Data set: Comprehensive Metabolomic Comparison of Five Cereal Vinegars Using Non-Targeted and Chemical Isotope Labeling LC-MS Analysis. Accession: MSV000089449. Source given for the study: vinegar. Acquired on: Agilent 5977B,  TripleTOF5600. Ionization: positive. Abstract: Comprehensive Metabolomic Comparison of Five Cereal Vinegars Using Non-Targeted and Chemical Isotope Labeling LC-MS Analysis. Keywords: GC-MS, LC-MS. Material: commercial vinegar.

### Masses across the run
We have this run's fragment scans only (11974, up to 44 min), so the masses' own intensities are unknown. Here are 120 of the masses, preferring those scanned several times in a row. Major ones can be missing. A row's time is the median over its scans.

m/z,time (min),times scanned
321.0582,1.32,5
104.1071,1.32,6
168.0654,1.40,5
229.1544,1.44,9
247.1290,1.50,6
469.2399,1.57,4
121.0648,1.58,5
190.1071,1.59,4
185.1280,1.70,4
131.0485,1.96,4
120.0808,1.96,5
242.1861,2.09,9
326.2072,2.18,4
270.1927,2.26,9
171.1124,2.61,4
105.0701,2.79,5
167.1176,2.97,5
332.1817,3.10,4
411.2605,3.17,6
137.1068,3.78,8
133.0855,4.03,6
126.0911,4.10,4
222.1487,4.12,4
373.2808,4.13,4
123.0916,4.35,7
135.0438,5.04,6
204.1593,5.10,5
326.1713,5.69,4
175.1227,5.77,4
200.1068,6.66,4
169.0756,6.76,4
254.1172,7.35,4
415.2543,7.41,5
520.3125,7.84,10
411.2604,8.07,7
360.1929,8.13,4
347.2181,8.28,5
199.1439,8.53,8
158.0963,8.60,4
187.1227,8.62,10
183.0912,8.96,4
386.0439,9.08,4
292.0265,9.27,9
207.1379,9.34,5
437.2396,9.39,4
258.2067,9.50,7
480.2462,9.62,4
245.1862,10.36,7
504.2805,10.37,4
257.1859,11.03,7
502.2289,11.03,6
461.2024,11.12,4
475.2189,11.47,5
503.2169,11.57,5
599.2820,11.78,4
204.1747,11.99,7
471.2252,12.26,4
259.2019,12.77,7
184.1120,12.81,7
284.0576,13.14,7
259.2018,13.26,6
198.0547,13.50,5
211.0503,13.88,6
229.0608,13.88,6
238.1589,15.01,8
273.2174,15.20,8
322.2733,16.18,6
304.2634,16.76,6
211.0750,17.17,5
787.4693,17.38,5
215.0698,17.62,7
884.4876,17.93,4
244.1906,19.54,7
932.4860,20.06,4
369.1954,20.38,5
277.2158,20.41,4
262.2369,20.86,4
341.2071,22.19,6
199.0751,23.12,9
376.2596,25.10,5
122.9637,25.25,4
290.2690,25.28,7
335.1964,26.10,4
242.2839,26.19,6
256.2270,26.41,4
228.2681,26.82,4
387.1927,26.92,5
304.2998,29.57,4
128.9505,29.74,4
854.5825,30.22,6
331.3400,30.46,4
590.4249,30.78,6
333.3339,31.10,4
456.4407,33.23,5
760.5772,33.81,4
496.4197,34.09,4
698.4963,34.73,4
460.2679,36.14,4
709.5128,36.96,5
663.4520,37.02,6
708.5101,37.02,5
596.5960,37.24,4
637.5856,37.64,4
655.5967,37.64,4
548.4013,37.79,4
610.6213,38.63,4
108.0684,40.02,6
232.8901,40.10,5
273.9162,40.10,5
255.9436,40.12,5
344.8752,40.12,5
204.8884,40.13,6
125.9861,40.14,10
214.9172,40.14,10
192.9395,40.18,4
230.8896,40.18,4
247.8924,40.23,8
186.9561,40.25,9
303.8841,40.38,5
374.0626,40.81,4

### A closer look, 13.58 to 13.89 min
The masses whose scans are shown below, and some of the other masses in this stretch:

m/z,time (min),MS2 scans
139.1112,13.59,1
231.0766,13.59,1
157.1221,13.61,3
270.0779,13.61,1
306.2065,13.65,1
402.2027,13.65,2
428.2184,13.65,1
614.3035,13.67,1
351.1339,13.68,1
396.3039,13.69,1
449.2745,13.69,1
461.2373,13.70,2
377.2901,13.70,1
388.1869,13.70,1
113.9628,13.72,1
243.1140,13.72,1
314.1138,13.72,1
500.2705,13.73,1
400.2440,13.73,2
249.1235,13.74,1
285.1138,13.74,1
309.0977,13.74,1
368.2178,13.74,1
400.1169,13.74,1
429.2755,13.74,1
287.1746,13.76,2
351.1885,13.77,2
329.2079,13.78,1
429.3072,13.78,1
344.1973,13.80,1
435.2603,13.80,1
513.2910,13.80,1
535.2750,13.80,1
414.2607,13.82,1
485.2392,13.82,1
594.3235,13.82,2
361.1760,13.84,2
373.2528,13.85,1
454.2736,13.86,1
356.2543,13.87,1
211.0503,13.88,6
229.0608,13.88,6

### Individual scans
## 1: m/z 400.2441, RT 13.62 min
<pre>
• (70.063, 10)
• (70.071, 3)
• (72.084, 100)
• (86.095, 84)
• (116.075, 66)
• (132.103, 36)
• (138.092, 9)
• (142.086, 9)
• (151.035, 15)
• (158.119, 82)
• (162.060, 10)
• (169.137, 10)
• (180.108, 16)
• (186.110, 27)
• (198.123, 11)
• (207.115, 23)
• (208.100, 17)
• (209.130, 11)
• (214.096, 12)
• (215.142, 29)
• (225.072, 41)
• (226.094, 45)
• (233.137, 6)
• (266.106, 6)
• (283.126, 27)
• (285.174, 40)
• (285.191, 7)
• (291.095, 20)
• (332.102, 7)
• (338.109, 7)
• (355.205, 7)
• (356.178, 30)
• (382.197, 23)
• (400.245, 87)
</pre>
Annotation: Low-mass fragments fit 158.119 C8H16NO2+, 138.092 C8H12NO+, 132.103 C6H14NO2+, 86.095 C5H12N+.

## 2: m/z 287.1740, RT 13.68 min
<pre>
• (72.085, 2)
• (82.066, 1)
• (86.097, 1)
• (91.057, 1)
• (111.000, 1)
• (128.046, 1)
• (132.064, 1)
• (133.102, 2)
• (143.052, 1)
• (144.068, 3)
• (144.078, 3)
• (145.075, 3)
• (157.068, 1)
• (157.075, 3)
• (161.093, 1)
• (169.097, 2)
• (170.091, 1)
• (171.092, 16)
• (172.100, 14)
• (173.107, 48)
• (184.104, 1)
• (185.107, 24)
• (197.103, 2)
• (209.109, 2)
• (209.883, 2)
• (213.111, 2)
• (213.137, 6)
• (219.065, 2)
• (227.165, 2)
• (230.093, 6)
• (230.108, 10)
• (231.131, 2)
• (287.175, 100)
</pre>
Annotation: Ion C17H23N2O2+, likely [M+H]+ of C17H22N2O2; structure open. (p = 0.70).
Peak formulas, by exact mass: 287.175 C17H23N2O2+ precursor; 209.109 C14H13N2+; 185.107 C12H13N2+; 173.107 C11H13N2+; 172.100 C11H12N2+•; 171.092 C11H11N2+; 169.097 C8H13N2O2+; 157.075 C10H9N2+; 145.075 C9H9N2+; 133.102 C10H13+

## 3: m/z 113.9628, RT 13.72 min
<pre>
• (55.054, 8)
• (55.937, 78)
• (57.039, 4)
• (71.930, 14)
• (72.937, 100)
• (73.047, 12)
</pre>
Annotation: Likely inorganic or metal-containing ion. (p = 0.80)

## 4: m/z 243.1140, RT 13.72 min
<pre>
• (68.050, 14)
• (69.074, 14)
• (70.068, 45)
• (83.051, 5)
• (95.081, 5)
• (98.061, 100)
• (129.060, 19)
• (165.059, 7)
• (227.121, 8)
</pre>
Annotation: Low-mass fragments fit 98.061 C5H8NO+, 68.050 C4H6N+.

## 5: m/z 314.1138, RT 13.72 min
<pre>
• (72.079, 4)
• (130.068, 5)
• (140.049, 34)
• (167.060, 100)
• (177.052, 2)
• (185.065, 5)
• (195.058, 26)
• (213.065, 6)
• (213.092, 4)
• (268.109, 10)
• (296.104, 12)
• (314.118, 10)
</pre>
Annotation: [M+H]+ of C16H15N3O4; best candidate, uncertain: CC(O)C(NC(=O)c1cc2c(cn1)[nH]c1ccccc12)C(=O)O. (p = 0.51).
Peak formulas, by exact mass: 296.104 C16H14N3O3+; 268.109 C15H14N3O2+; 213.065 C12H9N2O2+; 167.060 C11H7N2+; 140.049 C10H6N+
Ranked candidates for C16H15N3O4 [M+H]+: CC(O)C(NC(=O)c1cc2c(cn1)[nH]c1ccccc12)C(=O)O (51%); other (49%)

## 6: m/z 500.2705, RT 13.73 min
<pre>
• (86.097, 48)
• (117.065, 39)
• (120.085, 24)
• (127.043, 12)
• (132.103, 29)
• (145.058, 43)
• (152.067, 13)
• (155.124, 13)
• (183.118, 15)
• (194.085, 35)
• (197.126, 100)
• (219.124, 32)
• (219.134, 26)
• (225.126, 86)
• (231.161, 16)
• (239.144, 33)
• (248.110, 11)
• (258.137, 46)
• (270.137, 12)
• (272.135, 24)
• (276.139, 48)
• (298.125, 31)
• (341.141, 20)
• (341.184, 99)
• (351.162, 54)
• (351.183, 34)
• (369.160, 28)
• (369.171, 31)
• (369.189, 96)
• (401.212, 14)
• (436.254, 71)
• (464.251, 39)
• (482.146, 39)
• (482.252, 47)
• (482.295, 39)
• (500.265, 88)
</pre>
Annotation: Tentative composition C22H38N5O8+. This spectrum alone may not be enough to confirm it. (p = 0.66).
Peak formulas, by exact mass: 464.251 C22H34N5O6+; 436.254 C21H34N5O5+; 369.171 C20H23N3O4+•; 341.184 C15H25N4O5+; 298.125 C9H20N3O8+; 276.139 C19H18NO+; 239.144 C17H19O+; 225.126 C14H15N3+•; 219.134 C9H19N2O4+; 197.126 C5H17N4O4+; 194.085 C13H10N2+•; 183.118 C14H15+; 152.067 C3H10N3O4+; 127.043 C9H5N+•; 117.065 C4H9N2O2+; 86.097 C5H12N+

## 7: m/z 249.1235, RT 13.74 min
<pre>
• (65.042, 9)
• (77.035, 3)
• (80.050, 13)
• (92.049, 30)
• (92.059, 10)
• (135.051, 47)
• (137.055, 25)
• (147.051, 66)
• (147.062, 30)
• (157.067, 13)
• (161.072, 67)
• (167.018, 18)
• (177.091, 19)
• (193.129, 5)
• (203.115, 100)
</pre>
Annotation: Tentative composition C13H17N2O3+.

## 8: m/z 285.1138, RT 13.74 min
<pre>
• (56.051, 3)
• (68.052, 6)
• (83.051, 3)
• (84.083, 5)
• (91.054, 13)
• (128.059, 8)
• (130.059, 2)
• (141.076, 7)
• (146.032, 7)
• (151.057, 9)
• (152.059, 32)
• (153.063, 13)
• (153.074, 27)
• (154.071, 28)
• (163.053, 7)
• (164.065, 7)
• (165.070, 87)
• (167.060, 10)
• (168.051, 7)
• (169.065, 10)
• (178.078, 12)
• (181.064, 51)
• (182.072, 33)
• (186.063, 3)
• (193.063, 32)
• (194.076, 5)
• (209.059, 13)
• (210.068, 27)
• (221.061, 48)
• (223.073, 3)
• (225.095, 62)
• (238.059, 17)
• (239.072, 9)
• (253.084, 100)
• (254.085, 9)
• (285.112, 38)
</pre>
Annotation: Neutral losses: C5H8O4 to 153.074. Low-mass fragments fit 91.054 C7H7+.

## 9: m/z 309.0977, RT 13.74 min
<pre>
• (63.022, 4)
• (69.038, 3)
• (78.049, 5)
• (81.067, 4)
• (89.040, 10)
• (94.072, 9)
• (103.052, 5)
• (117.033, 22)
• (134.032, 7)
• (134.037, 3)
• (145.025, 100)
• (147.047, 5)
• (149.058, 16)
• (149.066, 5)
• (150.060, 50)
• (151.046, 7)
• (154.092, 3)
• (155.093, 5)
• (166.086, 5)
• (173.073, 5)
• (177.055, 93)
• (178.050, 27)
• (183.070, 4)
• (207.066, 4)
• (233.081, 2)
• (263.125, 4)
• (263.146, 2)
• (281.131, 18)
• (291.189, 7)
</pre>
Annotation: Neutral losses: C5H8O4 to 177.055. Low-mass fragments fit 89.040 C7H5+.

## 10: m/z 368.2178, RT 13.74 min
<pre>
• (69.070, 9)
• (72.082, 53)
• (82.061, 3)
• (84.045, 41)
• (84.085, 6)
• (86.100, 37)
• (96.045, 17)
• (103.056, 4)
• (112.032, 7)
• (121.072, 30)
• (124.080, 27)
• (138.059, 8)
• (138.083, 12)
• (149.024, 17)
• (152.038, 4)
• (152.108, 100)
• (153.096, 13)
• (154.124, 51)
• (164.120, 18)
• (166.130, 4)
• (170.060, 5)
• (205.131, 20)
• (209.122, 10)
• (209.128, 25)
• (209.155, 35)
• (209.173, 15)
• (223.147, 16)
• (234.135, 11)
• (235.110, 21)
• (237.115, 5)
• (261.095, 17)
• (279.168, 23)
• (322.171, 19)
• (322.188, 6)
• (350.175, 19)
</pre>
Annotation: Low-mass fragments fit 154.124 C9H16NO+, 152.108 C9H14NO+, 96.045 C5H6NO+, 84.045 C4H6NO+, 69.070 C5H9+.

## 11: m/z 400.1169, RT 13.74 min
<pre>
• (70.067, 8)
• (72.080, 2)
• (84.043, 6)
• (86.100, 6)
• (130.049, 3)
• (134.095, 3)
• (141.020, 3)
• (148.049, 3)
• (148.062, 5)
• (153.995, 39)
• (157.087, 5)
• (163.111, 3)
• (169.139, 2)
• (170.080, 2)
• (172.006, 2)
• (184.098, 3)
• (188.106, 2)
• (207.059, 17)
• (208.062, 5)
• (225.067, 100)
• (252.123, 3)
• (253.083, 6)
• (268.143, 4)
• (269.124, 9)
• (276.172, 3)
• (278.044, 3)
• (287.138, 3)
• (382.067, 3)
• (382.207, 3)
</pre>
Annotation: Low-mass fragments fit 157.087 C8H13O3+. Formula candidates: C16H22N3O7S+, score 0.20.

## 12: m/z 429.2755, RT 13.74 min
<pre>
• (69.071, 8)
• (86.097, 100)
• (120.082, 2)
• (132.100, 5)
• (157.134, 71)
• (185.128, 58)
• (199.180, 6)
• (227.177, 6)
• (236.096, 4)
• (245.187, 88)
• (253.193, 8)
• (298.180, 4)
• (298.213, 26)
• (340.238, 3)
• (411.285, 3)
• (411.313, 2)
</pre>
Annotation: Low-mass fragments fit 86.097 C5H12N+. Formula candidates: C25H37N2O4+, score 0.12.

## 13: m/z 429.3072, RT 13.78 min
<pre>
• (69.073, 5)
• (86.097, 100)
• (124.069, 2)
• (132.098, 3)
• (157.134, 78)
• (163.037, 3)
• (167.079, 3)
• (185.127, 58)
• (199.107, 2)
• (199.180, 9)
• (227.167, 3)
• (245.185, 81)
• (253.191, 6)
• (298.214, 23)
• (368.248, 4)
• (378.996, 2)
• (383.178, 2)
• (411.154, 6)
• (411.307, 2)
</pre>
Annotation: Ion C21H41N4O5+, likely [M+H]+ of C21H40N4O5; structure open. (p = 0.98).
Peak formulas, by exact mass: 253.191 C14H25N2O2+; 245.185 C12H25N2O3+; 199.180 C11H23N2O+; 157.134 C8H17N2O+; 86.097 C5H12N+
Ranked candidates for C21H40N4O5 [M+H]+: CC(C)CC(NC(=O)C(CC(C)C)NC(=O)C(CC(C)C)NC(=O)C(C)N)C(=O)O (in silico) (9%); CCC(C)C(NC(=O)C(CC(C)C)NC(=O)C(CC(C)C)NC(=O)C(C)N)C(=O)O (in silico) (3%); other (88%)

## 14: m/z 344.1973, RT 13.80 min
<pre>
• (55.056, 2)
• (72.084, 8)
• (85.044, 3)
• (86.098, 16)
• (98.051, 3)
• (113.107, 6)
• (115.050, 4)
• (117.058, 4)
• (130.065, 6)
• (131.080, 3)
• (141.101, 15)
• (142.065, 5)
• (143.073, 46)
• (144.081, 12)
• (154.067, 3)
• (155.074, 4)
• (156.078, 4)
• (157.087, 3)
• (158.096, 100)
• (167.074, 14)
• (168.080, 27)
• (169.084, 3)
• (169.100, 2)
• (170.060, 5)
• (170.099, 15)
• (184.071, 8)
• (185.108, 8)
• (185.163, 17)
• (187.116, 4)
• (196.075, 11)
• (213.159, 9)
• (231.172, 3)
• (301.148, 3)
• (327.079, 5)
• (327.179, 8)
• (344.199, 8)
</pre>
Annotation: Ion C19H26N3O3+, likely [M+H]+ of C19H25N3O3; structure open. (p = 0.97).
Peak formulas, by exact mass: 344.199 C19H26N3O3+ precursor; 213.159 C11H21N2O2+; 196.075 C13H10NO+; 185.108 C12H13N2+; 184.071 C7H10N3O3+; 170.060 C11H8NO+; 168.080 C12H10N+; 167.074 C12H9N+•; 158.096 C11H12N+; 156.078 C6H10N3O2+; 144.081 C10H10N+; 143.073 C10H9N+•; 142.065 C10H8N+; 130.065 C9H8N+; 113.107 C6H13N2+
Ranked candidates for C19H25N3O3 [M+H]+: CC(C)CC(NC(=O)C1Cc2c([nH]c3ccccc23)C(C)N1)C(=O)O (in silico) (8%); CCC(C)C(NC(=O)C1Cc2c([nH]c3ccccc23)C(C)N1)C(=O)O (in silico) (5%); other (87%)

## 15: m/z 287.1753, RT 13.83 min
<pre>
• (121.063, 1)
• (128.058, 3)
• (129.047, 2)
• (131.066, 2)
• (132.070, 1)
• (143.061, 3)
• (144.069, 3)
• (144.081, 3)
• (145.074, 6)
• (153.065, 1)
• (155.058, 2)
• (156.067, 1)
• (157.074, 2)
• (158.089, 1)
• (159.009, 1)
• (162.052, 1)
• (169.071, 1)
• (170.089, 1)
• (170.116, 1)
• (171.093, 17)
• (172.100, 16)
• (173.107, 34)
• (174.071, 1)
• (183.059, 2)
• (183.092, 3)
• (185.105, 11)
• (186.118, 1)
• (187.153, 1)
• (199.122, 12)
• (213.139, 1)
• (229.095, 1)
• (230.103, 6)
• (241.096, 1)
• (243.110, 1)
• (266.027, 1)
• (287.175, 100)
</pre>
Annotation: Ion C17H23N2O2+, likely [M+H]+ of C17H22N2O2; structure open. (p = 0.71).
Peak formulas, by exact mass: 287.175 C17H23N2O2+ precursor; 183.092 C12H11N2+; 173.107 C11H13N2+; 172.100 C11H12N2+•; 171.093 C11H11N2+; 144.081 C10H10N+; 143.061 C9H7N2+

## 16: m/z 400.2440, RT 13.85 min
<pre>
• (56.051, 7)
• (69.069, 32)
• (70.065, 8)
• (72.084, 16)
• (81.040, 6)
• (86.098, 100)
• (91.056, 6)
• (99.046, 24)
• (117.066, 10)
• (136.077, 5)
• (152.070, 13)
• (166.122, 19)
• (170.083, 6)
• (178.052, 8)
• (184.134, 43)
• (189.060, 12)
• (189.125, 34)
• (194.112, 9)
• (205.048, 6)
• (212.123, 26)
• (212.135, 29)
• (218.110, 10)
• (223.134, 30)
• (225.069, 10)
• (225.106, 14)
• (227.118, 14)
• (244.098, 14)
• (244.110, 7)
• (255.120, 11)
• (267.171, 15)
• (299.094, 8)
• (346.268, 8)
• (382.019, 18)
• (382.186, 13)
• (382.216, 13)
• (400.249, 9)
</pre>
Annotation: Tentative composition C19H34N3O6+. This ion alone may not settle the call.

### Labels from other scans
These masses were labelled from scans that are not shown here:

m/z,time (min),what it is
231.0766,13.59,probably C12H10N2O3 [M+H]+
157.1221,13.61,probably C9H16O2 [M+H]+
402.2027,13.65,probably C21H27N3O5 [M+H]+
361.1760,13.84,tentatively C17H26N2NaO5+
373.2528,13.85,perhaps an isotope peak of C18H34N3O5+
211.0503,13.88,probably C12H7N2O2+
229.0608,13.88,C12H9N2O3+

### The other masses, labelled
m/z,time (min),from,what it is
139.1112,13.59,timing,probably [M+H-H2O]+ of the molecule that gives 157.1221 (C9H16O2)
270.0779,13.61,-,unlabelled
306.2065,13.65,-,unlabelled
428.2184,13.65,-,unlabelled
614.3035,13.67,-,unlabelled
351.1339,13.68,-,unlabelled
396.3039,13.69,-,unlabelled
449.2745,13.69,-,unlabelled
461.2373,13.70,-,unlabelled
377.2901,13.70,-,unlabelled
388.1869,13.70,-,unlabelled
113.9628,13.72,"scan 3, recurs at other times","probably an inorganic or metal-containing ion (perhaps background, or a peak's tail)"
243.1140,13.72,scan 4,unlabelled
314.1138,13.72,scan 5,"tentatively CC(O)C(NC(=O)c1cc2c(cn1)[nH]c1ccccc12)C(=O)O, C16H15N3O4 [M+H]+"
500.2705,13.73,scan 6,tentatively C22H38N5O8+
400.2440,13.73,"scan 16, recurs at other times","tentatively C19H34N3O6+ (perhaps background, or a peak's tail)"
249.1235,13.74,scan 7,tentatively C13H17N2O3+
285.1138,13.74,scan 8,unlabelled
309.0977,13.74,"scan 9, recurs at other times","unlabelled (perhaps background, or a peak's tail)"
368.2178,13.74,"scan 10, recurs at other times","unlabelled (perhaps background, or a peak's tail)"
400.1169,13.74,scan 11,unlabelled
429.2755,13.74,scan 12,unlabelled
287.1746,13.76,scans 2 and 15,probably C17H22N2O2 [M+H]+
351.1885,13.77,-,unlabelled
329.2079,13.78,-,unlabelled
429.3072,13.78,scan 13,probably C21H40N4O5 [M+H]+
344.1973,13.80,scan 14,probably C19H25N3O3 [M+H]+
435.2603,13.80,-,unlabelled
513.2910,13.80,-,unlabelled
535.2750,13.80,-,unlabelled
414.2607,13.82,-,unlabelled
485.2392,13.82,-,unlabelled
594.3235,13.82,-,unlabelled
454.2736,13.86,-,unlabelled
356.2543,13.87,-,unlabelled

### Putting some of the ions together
- At 13.61 min, 2 masses probably come from one molecule, C9H16O2: 157.1221 [M+H]+ and 139.1112 [M+H-H2O]+.